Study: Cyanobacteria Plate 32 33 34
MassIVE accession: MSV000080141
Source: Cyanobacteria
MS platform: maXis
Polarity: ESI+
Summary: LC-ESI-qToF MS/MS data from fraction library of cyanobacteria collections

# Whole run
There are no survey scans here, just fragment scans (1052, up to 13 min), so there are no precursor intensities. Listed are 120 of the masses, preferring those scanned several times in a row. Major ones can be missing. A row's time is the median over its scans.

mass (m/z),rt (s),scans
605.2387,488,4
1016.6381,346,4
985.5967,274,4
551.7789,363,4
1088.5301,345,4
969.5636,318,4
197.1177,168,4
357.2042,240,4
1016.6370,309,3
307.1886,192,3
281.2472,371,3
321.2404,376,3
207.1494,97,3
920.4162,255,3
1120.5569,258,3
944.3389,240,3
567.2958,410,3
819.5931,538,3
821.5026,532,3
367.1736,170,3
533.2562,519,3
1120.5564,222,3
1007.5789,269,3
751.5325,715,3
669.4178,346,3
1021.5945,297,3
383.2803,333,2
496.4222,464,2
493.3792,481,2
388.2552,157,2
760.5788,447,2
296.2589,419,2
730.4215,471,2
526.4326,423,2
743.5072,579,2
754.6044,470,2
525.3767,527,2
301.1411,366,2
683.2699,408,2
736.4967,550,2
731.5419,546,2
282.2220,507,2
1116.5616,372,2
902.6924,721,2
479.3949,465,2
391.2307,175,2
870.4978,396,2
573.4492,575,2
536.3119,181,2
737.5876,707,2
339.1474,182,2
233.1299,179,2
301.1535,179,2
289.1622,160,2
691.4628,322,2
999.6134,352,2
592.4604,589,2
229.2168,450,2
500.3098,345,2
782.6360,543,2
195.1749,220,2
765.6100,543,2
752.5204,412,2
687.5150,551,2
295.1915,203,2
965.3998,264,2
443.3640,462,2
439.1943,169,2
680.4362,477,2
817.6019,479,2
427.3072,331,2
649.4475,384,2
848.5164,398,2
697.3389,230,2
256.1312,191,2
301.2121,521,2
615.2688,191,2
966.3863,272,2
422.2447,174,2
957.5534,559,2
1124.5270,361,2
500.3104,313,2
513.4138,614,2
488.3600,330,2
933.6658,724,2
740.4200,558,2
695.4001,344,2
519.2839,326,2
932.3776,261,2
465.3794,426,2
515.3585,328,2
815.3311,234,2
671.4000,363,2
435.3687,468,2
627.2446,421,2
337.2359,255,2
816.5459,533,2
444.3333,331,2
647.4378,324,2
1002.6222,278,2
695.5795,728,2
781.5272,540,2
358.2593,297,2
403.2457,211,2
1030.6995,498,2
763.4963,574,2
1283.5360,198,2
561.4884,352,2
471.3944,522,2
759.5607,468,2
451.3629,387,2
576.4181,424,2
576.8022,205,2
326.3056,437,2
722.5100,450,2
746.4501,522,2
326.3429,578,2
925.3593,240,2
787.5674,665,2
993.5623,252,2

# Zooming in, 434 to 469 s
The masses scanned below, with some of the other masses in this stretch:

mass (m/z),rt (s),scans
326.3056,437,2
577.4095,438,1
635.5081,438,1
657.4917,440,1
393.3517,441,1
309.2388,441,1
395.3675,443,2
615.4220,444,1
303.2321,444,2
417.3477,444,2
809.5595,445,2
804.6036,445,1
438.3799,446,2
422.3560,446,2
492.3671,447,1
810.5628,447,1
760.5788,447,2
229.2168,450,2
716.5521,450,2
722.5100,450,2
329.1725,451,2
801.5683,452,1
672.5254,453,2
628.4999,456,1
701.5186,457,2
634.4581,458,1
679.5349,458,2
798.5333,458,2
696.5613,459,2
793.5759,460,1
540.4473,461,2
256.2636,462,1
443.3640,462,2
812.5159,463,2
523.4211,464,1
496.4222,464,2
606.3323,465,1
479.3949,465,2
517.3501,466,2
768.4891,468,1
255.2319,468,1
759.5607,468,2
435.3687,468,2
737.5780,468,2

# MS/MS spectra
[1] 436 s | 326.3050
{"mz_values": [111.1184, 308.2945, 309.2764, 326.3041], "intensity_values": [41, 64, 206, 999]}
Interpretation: The ion is C20H40NO2+.
Peaks:
  m/z 308.2945 C20H38NO+ loss of H2O
  m/z 309.2764 C20H37O2+ loss of NH3
  m/z 326.3041 C20H40NO2+ (precursor)

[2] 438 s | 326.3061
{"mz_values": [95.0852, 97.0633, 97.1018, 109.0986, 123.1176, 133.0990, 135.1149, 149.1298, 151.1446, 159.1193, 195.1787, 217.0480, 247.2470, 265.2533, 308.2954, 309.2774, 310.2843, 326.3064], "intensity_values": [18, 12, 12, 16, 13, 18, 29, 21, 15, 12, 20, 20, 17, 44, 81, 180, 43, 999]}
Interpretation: [M+H]+ of NAE 18:1, C20H39NO2.
Peaks:
  m/z 95.0852 C7H11+
  m/z 97.1018 C7H13+
  m/z 123.1176 C9H15+
  m/z 265.2533 C18H33O+ loss of C2H7NO
  m/z 308.2954 C20H38NO+ loss of H2O
  m/z 309.2774 C20H37O2+ loss of NH3
  m/z 326.3064 C20H40NO2+ (precursor)

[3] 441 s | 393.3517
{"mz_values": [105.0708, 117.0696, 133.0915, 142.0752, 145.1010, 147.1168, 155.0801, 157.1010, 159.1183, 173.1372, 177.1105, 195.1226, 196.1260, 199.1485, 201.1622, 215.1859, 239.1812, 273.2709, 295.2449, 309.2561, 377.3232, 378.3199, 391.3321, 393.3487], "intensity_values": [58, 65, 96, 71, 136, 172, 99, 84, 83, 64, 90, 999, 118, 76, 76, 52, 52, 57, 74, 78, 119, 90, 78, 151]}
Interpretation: Ion formula probably C29H45+. Another ion of the same compound would help confirm this. Much of the strong signal is not assigned to this ion.

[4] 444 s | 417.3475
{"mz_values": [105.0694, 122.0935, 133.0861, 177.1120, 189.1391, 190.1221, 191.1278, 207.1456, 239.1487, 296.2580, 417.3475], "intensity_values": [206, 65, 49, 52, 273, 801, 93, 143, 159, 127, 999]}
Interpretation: Likely formula C26H44N2O2 ([M+H]+, ion C26H45N2O2+).
Peaks:
  m/z 105.0694 C8H9+
  m/z 189.1391 C12H17N2+
  m/z 190.1221 C12H16NO+
  m/z 296.2580 C18H34NO2+
  m/z 417.3475 C26H45N2O2+ (precursor)
Candidates for C26H44N2O2 [M+H]+, with the chance of each:
  0.16 CCCCCCCCCCCCCC(=O)NCCCC(=O)NCCc1ccccc1 (in silico)
  0.84 other

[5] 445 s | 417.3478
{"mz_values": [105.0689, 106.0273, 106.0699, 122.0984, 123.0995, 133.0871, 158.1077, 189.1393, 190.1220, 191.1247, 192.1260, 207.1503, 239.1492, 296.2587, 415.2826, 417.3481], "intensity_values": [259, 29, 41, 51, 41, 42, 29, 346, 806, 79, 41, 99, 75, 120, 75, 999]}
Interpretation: Likely formula C26H44N2O2 ([M+H]+, ion C26H45N2O2+).
Peaks:
  m/z 105.0689 C8H9+
  m/z 189.1393 C12H17N2+
  m/z 190.1220 C12H16NO+
  m/z 207.1503 C12H19N2O+
  m/z 296.2587 C18H34NO2+
  m/z 417.3481 C26H45N2O2+ (precursor)
Candidates for C26H44N2O2 [M+H]+, with the chance of each:
  0.16 CCCCCCCCCCCCCC(=O)NCCCC(=O)NCCc1ccccc1 (in silico)
  0.84 other

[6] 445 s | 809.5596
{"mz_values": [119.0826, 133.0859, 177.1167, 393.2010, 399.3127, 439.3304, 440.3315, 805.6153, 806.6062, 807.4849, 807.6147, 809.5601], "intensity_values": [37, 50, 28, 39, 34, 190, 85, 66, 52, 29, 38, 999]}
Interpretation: Likely formula C40H82O14 ([M+Na]+, ion C40H82NaO14+). Another ion of the same compound would help confirm this.
Peaks:
  m/z 133.0859 C6H13O3+
  m/z 399.3127 C23H43O5+
  m/z 809.5601 C40H82NaO14+ (precursor)

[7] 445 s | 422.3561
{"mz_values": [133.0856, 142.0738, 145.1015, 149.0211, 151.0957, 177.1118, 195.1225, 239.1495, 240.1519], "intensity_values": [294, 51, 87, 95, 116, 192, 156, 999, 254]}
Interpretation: Ion formula probably C23H49O6+. What was isolated is the M+1 isotope of that ion.

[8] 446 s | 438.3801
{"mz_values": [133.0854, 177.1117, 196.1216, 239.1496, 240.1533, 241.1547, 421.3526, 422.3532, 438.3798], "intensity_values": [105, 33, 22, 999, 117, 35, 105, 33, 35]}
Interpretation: Likely formula C23H48O6 ([M+NH4]+, ion C23H52NO6+). Class: Organooxygen compounds.
Peaks:
  m/z 239.1496 C10H23O6+
  m/z 421.3526 C23H49O6+ loss of NH3
  m/z 438.3798 C23H52NO6+ (precursor)
Candidates for C23H48O6 [M+NH4]+, with the chance of each:
  0.16 2-[2-[2-[2-(2-tridecoxyethoxy)ethoxy]ethoxy]ethoxy]ethanol, CCCCCCCCCCCCCOCCOCCOCCOCCOCCO
  0.12 CCCCCCCCCCCC(C)OCCOCCOCCOCCOCCO (in silico)
  0.72 other

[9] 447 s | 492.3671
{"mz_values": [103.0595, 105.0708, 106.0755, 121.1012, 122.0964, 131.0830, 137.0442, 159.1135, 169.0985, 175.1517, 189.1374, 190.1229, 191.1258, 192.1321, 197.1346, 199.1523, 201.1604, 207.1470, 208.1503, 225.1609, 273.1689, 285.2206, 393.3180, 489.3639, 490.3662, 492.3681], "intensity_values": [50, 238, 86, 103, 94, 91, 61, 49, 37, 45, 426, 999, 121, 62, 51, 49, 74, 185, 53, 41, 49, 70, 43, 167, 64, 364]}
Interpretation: By mass alone: 122.0964 C8H12N+, 121.1012 C9H13+, 105.0708 C8H9+.

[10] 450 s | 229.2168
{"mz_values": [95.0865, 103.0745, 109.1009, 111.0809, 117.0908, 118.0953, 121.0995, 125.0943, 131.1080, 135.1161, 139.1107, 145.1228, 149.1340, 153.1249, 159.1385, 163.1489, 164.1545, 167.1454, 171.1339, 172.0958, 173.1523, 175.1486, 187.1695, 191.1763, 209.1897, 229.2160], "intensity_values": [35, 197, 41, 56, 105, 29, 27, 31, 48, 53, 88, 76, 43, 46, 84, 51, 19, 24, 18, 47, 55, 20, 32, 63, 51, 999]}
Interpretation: Likely formula C14H28O2 ([M+H]+, ion C14H29O2+). Class: Fatty Acyls.
Peaks:
  m/z 95.0865 C7H11+
  m/z 103.0745 C5H11O2+
  m/z 109.1009 C8H13+
  m/z 111.0809 C7H11O+
  m/z 117.0908 C6H13O2+
  m/z 145.1228 C8H17O2+ loss of C6H12
  m/z 159.1385 C9H19O2+ loss of C5H10
  m/z 163.1489 C12H19+
  m/z 173.1523 C10H21O2+ loss of C4H8
  m/z 187.1695 C11H23O2+ loss of C3H6
  m/z 229.2160 C14H29O2+ (precursor)

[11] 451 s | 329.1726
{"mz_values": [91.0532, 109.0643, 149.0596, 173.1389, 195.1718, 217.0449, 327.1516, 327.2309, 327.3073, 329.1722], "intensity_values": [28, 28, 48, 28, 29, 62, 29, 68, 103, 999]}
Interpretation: Ion formula probably C18H26NaO4+.

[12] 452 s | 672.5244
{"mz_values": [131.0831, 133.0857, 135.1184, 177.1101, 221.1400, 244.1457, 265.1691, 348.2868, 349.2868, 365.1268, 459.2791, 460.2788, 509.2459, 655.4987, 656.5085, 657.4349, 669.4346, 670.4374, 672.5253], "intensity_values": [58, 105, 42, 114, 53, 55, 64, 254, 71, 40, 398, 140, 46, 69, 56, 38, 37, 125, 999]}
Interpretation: Ion formula probably C34H74NO11+.
Peaks:
  m/z 133.0857 C6H13O3+
  m/z 221.1400 C13H19NO2+•
  m/z 244.1457 C16H20O2+•
  m/z 349.2868 C26H37+
  m/z 459.2791 C20H43O11+
  m/z 655.4987 C34H71O11+ loss of NH3
  m/z 672.5253 C34H74NO11+ (precursor)
Candidates for C34H70O11 [M+NH4]+, with the chance of each:
  0.17 CCCCCCCCCCCCCCOCCOCCOCCOCCOCCOCCOCCOCCOCCOCCO
  0.83 other

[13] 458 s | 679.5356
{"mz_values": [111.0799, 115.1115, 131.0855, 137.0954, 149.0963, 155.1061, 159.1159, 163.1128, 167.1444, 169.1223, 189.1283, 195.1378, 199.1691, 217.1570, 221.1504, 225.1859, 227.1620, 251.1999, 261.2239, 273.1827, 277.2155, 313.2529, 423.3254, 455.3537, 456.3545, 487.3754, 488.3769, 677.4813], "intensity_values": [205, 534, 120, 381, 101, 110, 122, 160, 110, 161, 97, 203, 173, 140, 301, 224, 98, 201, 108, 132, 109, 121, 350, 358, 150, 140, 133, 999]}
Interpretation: By mass alone: 149.0963 C10H13O+, 131.0855 C10H11+.

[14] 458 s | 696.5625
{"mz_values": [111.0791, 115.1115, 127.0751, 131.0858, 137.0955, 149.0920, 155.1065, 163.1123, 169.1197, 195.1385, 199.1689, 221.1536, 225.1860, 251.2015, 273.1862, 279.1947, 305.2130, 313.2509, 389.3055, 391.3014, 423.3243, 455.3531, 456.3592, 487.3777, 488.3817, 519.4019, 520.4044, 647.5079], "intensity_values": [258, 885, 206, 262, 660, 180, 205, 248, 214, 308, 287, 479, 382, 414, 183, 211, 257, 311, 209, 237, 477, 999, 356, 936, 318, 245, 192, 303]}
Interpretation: By mass alone: 163.1123 C11H15O+, 131.0858 C10H11+.

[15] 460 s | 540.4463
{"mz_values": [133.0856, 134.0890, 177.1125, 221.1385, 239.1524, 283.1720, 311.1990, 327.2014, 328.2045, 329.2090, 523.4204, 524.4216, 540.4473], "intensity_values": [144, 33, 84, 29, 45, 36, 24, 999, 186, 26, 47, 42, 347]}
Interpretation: Likely formula C28H58O8 ([M+NH4]+, ion C28H62NO8+).
Peaks:
  m/z 327.2014 C14H31O8+
  m/z 523.4204 C28H59O8+ loss of NH3
  m/z 540.4473 C28H62NO8+ (precursor)
Candidates for C28H58O8 [M+NH4]+, with the chance of each:
  0.10 CCCCCCCCCCCCCCOCCOCCOCCOCCOCCOCCOCCO
  0.04 CCCCCCCCCCCCC(C)OCCOCCOCCOCCOCCOCCOCCO (in silico)
  0.86 other

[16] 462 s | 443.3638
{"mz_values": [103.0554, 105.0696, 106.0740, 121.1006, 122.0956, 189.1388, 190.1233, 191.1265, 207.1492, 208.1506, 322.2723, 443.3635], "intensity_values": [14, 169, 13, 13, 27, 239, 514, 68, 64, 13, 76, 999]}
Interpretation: Likely formula C28H46N2O2 ([M+H]+, ion C28H47N2O2+).
Peaks:
  m/z 105.0696 C8H9+
  m/z 122.0956 C8H12N+
  m/z 189.1388 C12H17N2+
  m/z 190.1233 C12H16NO+
  m/z 207.1492 C12H19N2O+
  m/z 322.2723 C20H36NO2+
  m/z 443.3635 C28H47N2O2+ (precursor)
Candidates for C28H46N2O2 [M+H]+, with the chance of each:
  0.23 CCCCCCC=CCCCCCCCC(=O)NCCCC(=O)NCCc1ccccc1 (in silico)
  0.77 other

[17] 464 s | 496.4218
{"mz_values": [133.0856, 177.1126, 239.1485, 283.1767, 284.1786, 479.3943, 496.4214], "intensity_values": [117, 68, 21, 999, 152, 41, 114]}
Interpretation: Likely formula C26H54O7 ([M+NH4]+, ion C26H58NO7+).
Peaks:
  m/z 283.1767 C12H27O7+
  m/z 479.3943 C26H55O7+ loss of NH3
  m/z 496.4214 C26H58NO7+ (precursor)
Candidates for C26H54O7 [M+NH4]+, with the chance of each:
  0.28 3,6,9,12,15,18-Hexaoxadotriacontan-1-ol, CCCCCCCCCCCCCCOCCOCCOCCOCCOCCOCCO
  0.05 CCCCCCCCCCCCC(C)OCCOCCOCCOCCOCCOCCO (in silico)
  0.67 other

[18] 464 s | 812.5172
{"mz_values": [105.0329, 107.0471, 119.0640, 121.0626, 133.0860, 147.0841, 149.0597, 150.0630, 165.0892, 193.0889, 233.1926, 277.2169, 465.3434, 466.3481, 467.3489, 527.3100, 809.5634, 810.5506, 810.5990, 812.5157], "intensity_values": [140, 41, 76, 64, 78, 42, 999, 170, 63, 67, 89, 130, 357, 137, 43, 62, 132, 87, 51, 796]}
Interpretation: Tentatively CCCCCCCCc1ccc(OCCOCCOCCOCCOCCOCCOCCOCCOCCOCCOCCOC(=O)c2ccccc2)cc1 or a related isomer (C43H70O13, [M+NH4]+). Class: Benzene and substituted derivatives.
Peaks:
  m/z 105.0329 C7H5O+
  m/z 133.0860 C6H13O3+
  m/z 149.0597 C9H9O2+
  m/z 277.2169 C18H29O2+
  m/z 465.3434 C24H49O8+
  m/z 812.5157 C43H74NO13+ (precursor)
Candidates for C43H70O13 [M+NH4]+, with the chance of each:
  0.41 CCCCCCCCc1ccc(OCCOCCOCCOCCOCCOCCOCCOCCOCCOCCOCCOC(=O)c2ccccc2)cc1
  0.04 CC(C)(C)CC(C)(C)c1ccc(OCCOCCOCCOCCOCCOCCOCCOCCOCCOCCOCCOC(=O)c2ccccc2)cc1 (in silico)
  0.55 other

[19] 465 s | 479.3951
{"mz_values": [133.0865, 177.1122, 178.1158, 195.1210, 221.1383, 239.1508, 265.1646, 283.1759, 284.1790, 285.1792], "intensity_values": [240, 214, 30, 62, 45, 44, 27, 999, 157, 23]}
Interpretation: Appears at about the same time as scan 17, and the two masses fit one molecule, C26H54O7, as [M+NH4]+ there and [M+H]+ here. The ion is then C26H55O7+.
Peaks:
  m/z 283.1759 C12H27O7+
Candidates for C26H54O7 [M+H]+, with the chance of each:
  0.12 CCCCCCCCCCCCC(C)OCCOCCOCCOCCOCCOCCO (in silico)
  0.12 3,6,9,12,15,18-Hexaoxadotriacontan-1-ol, CCCCCCCCCCCCCCOCCOCCOCCOCCOCCOCCO
  0.76 other

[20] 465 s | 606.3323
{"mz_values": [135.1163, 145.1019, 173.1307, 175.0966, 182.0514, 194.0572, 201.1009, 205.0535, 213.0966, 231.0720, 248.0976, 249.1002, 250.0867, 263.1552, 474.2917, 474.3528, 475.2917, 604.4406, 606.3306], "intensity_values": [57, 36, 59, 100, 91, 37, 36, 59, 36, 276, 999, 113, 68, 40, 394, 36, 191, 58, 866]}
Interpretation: Neutral losses: C5H8O4 to 474.2917. By mass alone: 135.1163 C10H15+.

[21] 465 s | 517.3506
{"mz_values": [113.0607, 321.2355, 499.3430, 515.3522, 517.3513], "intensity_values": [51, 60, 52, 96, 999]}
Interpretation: Elutes with scan 17, and together they fit one molecule, C26H54O7, as [M+NH4]+ there and [M+K]+ here. The ion is then C26H54KO7+.

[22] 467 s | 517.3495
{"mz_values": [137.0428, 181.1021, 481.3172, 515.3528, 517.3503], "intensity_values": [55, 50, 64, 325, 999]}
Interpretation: Comes out with scan 17, and together they fit one molecule, C26H54O7, as [M+NH4]+ there and [M+K]+ here. The ion is then C26H54KO7+.

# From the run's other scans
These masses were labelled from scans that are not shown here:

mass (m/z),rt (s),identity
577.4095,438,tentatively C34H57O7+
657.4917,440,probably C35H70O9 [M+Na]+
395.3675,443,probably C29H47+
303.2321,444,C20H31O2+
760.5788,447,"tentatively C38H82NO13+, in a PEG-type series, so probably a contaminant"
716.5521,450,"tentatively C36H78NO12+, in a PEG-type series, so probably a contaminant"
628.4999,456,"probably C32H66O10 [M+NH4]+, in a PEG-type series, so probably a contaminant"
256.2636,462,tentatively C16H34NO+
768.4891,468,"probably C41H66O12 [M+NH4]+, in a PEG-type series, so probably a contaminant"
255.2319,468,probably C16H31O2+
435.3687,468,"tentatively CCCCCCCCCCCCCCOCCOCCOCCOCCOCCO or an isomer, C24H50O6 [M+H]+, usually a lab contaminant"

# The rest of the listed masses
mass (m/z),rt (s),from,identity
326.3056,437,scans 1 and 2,"NAE 18:1, C20H39NO2 [M+H]+"
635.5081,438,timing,probably [M+H]+ of the molecule that gives 657.4917 (C35H70O9)
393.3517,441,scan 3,tentatively C29H45+ (the spectrum may be mixed)
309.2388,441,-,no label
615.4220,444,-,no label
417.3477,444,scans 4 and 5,probably C26H44N2O2 [M+H]+
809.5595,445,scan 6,probably C40H82O14 [M+Na]+
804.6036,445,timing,probably [M+NH4]+ of the molecule that gives 809.5595 (C40H82O14)
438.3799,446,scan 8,probably C23H48O6 [M+NH4]+
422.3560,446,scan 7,perhaps an isotope peak of C23H49O6+
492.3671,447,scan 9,no label
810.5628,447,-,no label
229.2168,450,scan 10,probably C14H28O2 [M+H]+
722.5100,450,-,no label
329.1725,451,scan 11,tentatively C18H26NaO4+
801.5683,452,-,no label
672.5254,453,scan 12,"tentatively C34H74NO11+, in a PEG-type series, so probably a contaminant"
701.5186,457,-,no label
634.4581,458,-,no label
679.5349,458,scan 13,no label
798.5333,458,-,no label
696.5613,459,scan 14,no label
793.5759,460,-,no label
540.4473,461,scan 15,"probably C28H58O8 [M+NH4]+, in a PEG-type series, so probably a contaminant"
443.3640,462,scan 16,probably C28H46N2O2 [M+H]+
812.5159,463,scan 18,"tentatively CCCCCCCCc1ccc(OCCOCCOCCOCCOCCOCCOCCOCCOCCOCCOCCOC(=O)c2ccccc2)cc1 or an isomer, C43H70O13 [M+NH4]+, usually a lab contaminant"
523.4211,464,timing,"probably [M+H]+ of the molecule that gives 540.4473 (C28H58O8), in a PEG-type series, so probably a contaminant"
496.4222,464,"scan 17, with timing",probably [M+NH4]+ of the molecule that gives 479.3949 (C26H54O7)
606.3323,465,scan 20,no label
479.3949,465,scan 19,probably C26H54O7 [M+H]+
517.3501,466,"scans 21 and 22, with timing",probably [M+K]+ of the molecule that gives 479.3949 (C26H54O7)
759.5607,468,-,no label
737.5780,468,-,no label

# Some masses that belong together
- At 440 s, 2 masses probably come from one molecule, C35H70O9: 657.4917 [M+Na]+ and 635.5081 [M+H]+.
- At 445 s, 2 masses probably come from one molecule, C40H82O14: 809.5595 [M+Na]+ and 804.6036 [M+NH4]+.
- At 461 s, 2 masses probably come from one molecule, C28H58O8, in a PEG-type series, so probably a contaminant: 540.4473 [M+NH4]+ and 523.4211 [M+H]+.
- At 465 s, 3 masses probably come from one molecule, C26H54O7: 479.3949 [M+H]+, 496.4222 [M+NH4]+ and 517.3501 [M+K]+.